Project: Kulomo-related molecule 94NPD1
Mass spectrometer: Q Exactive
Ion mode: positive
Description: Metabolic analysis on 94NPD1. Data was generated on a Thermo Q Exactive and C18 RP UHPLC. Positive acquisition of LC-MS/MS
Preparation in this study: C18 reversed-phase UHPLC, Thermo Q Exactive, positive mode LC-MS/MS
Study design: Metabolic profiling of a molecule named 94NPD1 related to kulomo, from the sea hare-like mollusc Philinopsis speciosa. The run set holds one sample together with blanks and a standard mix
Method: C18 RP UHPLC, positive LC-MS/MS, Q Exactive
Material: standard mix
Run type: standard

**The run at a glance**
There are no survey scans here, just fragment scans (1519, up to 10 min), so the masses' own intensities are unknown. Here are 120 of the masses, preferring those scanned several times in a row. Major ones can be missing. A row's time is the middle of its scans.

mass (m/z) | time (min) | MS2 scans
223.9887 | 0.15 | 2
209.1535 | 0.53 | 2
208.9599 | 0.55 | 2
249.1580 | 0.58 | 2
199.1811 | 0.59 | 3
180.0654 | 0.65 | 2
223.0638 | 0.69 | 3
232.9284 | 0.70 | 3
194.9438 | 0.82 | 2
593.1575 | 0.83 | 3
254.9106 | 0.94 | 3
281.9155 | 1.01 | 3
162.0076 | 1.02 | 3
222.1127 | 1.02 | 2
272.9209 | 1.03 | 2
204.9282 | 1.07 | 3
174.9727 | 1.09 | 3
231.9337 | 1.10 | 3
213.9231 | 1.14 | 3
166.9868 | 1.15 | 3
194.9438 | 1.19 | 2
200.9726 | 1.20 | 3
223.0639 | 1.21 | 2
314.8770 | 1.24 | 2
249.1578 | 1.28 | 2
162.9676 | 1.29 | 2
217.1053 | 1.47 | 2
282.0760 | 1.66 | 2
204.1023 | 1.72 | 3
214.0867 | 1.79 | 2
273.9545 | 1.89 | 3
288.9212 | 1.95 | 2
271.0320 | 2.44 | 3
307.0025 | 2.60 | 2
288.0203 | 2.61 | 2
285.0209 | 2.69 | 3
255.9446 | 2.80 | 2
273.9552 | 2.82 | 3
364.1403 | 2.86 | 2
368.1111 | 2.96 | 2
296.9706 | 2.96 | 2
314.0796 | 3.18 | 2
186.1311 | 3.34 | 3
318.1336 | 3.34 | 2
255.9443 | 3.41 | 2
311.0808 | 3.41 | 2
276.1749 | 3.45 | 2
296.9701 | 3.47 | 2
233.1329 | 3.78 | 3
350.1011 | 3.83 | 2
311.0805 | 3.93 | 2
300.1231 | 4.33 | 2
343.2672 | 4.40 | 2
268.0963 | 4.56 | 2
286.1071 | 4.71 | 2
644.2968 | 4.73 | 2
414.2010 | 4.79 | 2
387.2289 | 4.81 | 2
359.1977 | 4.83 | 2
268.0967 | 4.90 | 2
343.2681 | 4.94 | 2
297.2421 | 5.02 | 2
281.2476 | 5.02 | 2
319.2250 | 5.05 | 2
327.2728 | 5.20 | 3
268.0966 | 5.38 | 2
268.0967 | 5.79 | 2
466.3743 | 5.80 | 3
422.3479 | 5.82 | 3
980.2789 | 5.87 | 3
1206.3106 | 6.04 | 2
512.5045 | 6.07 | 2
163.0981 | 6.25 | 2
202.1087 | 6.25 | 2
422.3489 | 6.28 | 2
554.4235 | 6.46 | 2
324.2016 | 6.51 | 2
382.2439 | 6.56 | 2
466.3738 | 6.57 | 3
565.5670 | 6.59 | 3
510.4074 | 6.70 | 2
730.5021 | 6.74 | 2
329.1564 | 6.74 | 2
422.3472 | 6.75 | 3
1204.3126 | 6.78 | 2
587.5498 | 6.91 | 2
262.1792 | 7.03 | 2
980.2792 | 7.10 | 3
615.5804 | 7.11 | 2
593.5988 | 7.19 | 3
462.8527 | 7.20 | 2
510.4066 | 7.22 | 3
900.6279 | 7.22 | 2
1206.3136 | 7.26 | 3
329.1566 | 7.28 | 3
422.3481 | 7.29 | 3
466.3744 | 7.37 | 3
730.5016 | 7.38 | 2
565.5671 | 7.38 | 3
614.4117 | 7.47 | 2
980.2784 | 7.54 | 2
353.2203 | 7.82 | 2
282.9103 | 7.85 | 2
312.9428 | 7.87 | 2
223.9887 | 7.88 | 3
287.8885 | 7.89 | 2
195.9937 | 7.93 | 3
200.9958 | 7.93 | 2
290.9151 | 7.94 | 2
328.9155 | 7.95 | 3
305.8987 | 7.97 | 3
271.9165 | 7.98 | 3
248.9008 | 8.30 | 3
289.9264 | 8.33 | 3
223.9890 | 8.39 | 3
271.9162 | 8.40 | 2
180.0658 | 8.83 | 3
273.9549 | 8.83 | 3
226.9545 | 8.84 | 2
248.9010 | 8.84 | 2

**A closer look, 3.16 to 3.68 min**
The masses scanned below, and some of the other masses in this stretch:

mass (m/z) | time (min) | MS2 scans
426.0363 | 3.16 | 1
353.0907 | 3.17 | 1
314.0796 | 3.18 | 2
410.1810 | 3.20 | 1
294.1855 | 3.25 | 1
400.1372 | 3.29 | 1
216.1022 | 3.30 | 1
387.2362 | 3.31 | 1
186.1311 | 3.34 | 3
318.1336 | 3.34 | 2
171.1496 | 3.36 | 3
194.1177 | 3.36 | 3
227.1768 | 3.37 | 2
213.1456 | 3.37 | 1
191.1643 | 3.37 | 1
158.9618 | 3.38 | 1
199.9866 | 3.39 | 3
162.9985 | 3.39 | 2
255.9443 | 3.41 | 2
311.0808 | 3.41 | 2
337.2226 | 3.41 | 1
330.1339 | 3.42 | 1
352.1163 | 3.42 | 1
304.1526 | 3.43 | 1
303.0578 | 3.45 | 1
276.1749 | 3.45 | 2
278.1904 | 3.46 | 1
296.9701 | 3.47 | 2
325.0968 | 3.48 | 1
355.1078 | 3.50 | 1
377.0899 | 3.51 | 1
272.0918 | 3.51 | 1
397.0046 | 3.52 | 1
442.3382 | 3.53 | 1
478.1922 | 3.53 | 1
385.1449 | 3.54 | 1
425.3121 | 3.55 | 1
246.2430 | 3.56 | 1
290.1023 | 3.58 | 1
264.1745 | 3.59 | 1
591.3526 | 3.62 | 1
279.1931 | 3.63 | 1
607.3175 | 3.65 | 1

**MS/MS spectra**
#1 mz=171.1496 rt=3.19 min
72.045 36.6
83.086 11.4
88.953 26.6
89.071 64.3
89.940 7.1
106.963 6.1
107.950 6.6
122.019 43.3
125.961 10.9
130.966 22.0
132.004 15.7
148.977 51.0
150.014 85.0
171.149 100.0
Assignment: The ion is C9H19N2O+. A better scan would help confirm this. Much of the strong signal is not assigned to this ion.

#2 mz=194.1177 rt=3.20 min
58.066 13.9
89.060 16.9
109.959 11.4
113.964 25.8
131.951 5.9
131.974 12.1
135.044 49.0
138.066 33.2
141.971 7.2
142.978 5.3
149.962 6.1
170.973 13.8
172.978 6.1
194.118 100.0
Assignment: Tentative composition C11H16NO2+. A better scan would help confirm this.

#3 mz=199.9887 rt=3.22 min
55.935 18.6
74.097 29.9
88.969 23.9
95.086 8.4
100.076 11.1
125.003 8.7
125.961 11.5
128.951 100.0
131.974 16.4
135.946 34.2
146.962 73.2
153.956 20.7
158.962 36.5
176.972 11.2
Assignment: Likely inorganic or metal-containing ion.

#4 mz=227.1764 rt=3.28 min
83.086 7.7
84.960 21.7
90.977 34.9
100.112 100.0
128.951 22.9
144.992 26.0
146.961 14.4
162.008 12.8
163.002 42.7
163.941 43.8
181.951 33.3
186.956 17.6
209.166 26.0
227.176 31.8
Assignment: Tentative composition C12H23N2O2+. Much of the strong signal is not assigned to this ion.

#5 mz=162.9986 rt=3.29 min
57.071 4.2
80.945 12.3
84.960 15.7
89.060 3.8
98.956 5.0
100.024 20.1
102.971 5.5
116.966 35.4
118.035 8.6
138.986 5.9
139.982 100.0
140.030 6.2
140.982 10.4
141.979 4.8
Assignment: Likely inorganic or metal-containing ion.

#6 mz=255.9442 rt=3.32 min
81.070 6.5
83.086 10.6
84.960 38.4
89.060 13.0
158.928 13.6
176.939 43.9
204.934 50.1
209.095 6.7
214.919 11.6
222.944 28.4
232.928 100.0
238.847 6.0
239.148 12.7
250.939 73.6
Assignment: Likely inorganic or metal-containing ion.

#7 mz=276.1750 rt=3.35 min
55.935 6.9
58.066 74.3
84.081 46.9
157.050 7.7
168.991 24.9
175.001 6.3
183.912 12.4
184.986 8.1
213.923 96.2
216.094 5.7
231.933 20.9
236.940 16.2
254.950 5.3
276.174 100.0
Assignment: Tentative composition C20H22N+.

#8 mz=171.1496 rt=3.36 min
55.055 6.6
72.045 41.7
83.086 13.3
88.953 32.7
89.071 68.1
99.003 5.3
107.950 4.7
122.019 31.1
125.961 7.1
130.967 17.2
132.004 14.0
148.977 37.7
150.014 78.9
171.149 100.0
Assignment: The ion is C9H19N2O+. A better scan would help confirm this.

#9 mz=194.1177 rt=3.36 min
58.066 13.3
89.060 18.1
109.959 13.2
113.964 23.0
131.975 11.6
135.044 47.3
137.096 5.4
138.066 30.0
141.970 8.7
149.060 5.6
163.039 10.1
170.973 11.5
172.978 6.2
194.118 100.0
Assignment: Tentative composition C11H16NO2+. A better scan would help confirm this.

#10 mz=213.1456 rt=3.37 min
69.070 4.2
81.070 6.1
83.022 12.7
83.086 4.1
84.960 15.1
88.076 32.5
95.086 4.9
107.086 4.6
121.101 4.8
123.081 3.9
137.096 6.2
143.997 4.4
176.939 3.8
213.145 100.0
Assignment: The ion is C10H22NaO3+. Another ion of the same compound would help confirm this.

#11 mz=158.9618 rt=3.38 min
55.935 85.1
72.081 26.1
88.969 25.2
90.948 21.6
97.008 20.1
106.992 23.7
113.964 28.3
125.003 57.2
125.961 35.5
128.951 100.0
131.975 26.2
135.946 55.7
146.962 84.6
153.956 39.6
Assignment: Likely salt cluster ion.

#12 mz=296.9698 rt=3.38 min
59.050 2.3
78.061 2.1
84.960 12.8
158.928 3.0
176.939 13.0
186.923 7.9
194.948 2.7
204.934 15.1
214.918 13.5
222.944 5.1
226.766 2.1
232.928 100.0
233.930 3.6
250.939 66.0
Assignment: Likely inorganic or metal-containing ion.

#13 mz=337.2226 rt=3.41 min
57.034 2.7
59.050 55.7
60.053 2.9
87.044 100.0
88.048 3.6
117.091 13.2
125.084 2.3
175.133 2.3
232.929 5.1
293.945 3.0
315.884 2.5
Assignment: Ion C16H33O7+, likely [M+H]+ of C16H32O7; structure open.
Peak formulas, by exact mass: m/z 117.091 C6H13O2+; m/z 87.044 C4H7O2+; m/z 59.050 C3H7O+

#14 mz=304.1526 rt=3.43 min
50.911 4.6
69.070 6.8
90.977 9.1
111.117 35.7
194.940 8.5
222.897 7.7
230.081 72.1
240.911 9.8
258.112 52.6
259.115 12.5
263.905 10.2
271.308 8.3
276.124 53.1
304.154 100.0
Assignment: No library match. Tentative formulas, best first: C17H22NO4+ 0.27. Neutral losses: C2H6O to 258.112. By mass alone: 111.117 C8H15+, 69.070 C5H9+.

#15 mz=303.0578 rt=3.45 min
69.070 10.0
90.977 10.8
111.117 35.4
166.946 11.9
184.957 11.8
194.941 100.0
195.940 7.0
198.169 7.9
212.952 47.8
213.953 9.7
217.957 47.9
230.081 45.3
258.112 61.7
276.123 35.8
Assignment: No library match. No formula scored well. By mass alone: 69.070 C5H9+.

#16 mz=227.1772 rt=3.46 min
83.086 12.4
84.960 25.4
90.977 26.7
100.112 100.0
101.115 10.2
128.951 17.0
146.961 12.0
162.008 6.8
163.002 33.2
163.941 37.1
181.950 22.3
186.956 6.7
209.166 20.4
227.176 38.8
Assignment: Tentative composition C12H23N2O2+. Much of the strong signal is not assigned to this ion.

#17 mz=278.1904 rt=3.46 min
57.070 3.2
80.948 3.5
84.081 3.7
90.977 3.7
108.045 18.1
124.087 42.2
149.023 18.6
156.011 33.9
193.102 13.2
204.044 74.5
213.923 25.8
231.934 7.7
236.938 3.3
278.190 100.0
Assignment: The ion is C20H24N+. A better scan would help confirm this. Much of the strong signal is not assigned to this ion.

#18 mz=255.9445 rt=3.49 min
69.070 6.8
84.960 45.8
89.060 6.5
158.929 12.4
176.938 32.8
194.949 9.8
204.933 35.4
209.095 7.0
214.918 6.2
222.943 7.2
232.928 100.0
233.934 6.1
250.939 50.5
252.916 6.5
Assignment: Likely inorganic or metal-containing ion.

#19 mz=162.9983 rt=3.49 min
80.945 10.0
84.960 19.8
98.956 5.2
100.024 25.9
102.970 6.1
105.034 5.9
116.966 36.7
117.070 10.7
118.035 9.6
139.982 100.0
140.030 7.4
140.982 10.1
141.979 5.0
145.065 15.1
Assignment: Likely inorganic or metal-containing ion. A better scan would help confirm this.

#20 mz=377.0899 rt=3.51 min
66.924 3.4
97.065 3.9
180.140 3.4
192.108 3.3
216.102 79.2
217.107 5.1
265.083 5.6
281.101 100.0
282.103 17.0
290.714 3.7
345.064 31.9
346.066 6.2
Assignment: Ion C14H18N4NaO5S+, likely [M+Na]+ of C14H18N4O5S; structure open. Another ion of the same compound would help confirm this.
Peak formulas, by exact mass: m/z 345.064 C13H14N4NaO4S+ loss of CH4O; m/z 281.101 C13H14N4NaO2+ loss of CH4O3S; m/z 265.083 C12H13N2O5+ loss of C2H5N2NaS; m/z 216.102 C13H14NO2+ loss of CH4N3NaO3S

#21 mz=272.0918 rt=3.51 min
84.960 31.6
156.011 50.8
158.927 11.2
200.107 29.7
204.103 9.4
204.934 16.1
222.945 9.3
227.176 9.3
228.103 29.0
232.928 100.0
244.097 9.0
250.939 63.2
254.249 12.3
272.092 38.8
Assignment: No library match. No formula scored well. Neutral losses: CO2 to 228.103.

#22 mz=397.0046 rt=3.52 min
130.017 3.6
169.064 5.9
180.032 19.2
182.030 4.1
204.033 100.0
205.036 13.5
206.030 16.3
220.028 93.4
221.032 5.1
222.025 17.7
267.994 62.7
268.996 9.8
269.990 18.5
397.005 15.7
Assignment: Ion C14H11Cl2N6O2S+, likely [M+H]+ of C14H10Cl2N6O2S; structure open.
Peak formulas, by exact mass: m/z 397.005 precursor; m/z 180.032 C8H7ClN3+

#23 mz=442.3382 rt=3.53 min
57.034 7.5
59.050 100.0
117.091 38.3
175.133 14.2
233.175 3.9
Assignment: Likely PPG (7), CC(O)COC(C)COC(C)COC(C)COC(C)COC(C)COC(C)CO (C21H44O8, [M+NH4]+).
Peak formulas, by exact mass: m/z 175.133 C9H19O3+; m/z 117.091 C6H13O2+; m/z 59.050 C3H7O+; m/z 57.034 C3H5O+
Chance of each structure for C21H44O8 [M+NH4]+: PPG (7), CC(O)COC(C)COC(C)COC(C)COC(C)COC(C)COC(C)CO, p=0.86; CC(O)COCC(C)OCC(C)OCC(C)OCC(C)OCC(C)OCC(C)O, p=0.03; not listed, p=0.11

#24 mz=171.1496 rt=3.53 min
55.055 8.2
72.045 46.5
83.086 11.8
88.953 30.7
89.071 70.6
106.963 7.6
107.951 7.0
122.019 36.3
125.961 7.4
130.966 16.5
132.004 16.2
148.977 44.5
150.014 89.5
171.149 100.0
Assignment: The ion is C9H19N2O+. A better scan would help confirm this. Much of the strong signal is not assigned to this ion.

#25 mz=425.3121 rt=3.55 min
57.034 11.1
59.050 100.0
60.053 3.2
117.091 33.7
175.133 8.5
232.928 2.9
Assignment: Comes out with scan 23, and together they fit one molecule, C21H44O8, as [M+NH4]+ there and [M+H]+ here. Putatively PPG (7) (C21H44O8, [M+H]+): CC(O)COC(C)COC(C)COC(C)COC(C)COC(C)COC(C)CO.
Peak formulas, by exact mass: m/z 175.133 C9H19O3+; m/z 117.091 C6H13O2+; m/z 59.050 C3H7O+; m/z 57.034 C3H5O+

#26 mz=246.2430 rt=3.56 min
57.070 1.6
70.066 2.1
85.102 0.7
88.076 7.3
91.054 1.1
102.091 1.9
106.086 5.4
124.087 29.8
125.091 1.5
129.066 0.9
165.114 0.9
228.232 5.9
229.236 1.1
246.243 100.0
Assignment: The ion is C14H32NO2+.

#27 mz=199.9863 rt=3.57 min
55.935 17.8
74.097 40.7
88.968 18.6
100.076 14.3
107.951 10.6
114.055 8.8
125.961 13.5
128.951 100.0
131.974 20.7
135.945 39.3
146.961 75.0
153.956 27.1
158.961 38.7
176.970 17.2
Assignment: Likely inorganic or metal-containing ion.

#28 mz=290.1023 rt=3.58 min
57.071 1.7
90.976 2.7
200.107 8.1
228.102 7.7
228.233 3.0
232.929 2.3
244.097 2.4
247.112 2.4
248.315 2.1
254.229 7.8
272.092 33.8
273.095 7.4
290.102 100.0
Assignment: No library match. Tentative formulas, best first: C15H16NO5+ 0.92. Top candidate: [M+H]+ of C15H15NO5. If C15H16NO5+: fragments: 272.092 C15H14NO4+, 244.097 C14H14NO3+, 228.102 C14H14NO2+, 200.107 C13H14NO+, 57.071 C4H9+. Neutral losses: H2O to 272.092.

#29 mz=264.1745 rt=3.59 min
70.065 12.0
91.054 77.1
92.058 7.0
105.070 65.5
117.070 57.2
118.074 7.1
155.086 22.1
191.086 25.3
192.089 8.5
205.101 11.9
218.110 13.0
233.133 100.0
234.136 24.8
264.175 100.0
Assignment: Likely Nortriptyline, CNCCC=C1c2ccccc2CCc2ccccc21 (C19H21N, [M+H]+). Likely class: Dibenzocycloheptenes.
Peak formulas, by exact mass: m/z 264.175 precursor; m/z 233.133 C18H17+ loss of CH5N; m/z 218.110 C17H14+•; m/z 205.101 C16H13+ loss of C3H9N; m/z 191.086 C15H11+ loss of C4H11N; m/z 155.086 C12H11+ loss of C7H11N; m/z 117.070 C9H9+ loss of C10H13N; m/z 105.070 C8H9+ loss of C11H13N; m/z 91.054 C7H7+ benzyl/tropylium; m/z 70.065 C4H8N+ loss of C15H14
Chance of each structure for C19H21N [M+H]+: Nortriptyline, CNCCC=C1c2ccccc2CCc2ccccc21, p=0.74; not listed, p=0.26

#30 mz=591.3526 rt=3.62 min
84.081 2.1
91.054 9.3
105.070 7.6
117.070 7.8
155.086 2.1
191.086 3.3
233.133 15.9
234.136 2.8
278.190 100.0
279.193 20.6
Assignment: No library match. No formula scored well. By mass alone: 117.070 C9H9+, 105.070 C8H9+, 91.054 C7H7+.

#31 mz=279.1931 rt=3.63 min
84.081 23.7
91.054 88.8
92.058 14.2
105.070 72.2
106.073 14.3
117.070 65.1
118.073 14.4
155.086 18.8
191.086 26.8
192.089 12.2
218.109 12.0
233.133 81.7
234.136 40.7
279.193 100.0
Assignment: Tentative composition C20H24N+. The selected precursor is its M+1 isotope peak.

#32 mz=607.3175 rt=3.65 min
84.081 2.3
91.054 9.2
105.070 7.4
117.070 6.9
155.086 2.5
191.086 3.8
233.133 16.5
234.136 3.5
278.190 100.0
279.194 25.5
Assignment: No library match. No formula scored well. By mass alone: 117.070 C9H9+, 105.070 C8H9+, 91.054 C7H7+.

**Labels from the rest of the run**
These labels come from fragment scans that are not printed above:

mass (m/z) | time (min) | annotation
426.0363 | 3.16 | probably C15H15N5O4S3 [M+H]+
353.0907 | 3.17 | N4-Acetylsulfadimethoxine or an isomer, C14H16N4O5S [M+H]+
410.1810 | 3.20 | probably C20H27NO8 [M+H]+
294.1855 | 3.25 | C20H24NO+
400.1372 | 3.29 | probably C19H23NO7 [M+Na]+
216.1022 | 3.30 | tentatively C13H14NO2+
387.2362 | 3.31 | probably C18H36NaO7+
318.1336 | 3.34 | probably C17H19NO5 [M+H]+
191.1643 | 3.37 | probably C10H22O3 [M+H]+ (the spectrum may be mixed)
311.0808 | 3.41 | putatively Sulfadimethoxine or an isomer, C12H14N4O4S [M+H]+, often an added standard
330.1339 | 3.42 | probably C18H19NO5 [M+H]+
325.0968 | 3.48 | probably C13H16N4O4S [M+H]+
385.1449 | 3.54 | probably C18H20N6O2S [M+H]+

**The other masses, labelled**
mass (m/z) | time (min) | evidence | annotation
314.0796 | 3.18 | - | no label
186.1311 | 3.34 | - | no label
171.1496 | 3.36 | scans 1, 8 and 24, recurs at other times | probably C9H19N2O+ (the spectrum may be mixed) (perhaps background, or a peak's tail)
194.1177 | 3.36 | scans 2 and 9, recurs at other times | tentatively C11H16NO2+ (perhaps background, or a peak's tail)
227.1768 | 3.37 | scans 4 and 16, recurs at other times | tentatively C12H23N2O2+ (the spectrum may be mixed) (perhaps background, or a peak's tail)
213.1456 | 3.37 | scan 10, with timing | probably [M+Na]+ of the molecule that gives 191.1643 (C10H22O3)
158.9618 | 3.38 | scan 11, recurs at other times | probably a salt cluster ion (perhaps background, or a peak's tail)
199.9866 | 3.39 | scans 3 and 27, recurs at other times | probably an inorganic or metal-containing ion (perhaps background, or a peak's tail)
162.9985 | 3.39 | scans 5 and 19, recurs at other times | probably an inorganic or metal-containing ion (perhaps background, or a peak's tail)
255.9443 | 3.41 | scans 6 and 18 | probably an inorganic or metal-containing ion
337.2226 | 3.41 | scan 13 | probably C16H32O7 [M+H]+
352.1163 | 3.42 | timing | probably [M+Na]+ of the molecule that gives 330.1339 (C18H19NO5)
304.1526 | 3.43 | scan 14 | no label
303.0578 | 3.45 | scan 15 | no label
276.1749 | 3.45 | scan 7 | tentatively C20H22N+
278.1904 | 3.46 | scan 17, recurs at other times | probably C20H24N+ (the spectrum may be mixed) (perhaps background, or a peak's tail)
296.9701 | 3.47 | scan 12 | probably an inorganic or metal-containing ion
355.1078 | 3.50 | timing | probably [M+H]+ of the molecule that gives 377.0899 (C14H18N4O5S)
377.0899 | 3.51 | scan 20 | probably C14H18N4O5S [M+Na]+
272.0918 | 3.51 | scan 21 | no label
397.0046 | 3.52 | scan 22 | probably C14H10Cl2N6O2S [M+H]+
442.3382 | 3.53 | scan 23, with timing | probably [M+NH4]+ of the molecule that gives 425.3121 (putatively PPG (7)), usually a lab contaminant
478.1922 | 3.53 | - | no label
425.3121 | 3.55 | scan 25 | putatively PPG (7), C21H44O8 [M+H]+, usually a lab contaminant
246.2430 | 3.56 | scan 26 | probably C14H32NO2+
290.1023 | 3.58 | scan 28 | no label
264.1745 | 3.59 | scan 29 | likely Nortriptyline, C19H21N [M+H]+
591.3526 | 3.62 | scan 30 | no label
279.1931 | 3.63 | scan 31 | perhaps an isotope peak of C20H24N+
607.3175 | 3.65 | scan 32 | no label

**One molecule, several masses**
- At 3.37 min, 2 masses probably come from one molecule, C10H22O3: 191.1643 [M+H]+ and 213.1456 [M+Na]+.
- At 3.42 min, 2 masses probably come from one molecule, C18H19NO5: 330.1339 [M+H]+ and 352.1163 [M+Na]+.
- At 3.51 min, 2 masses probably come from one molecule, C14H18N4O5S: 377.0899 [M+Na]+ and 355.1078 [M+H]+.
- At 3.55 min, 2 masses probably come from one molecule, putatively PPG (7) (C21H44O8), usually a lab contaminant: 425.3121 [M+H]+ and 442.3382 [M+NH4]+.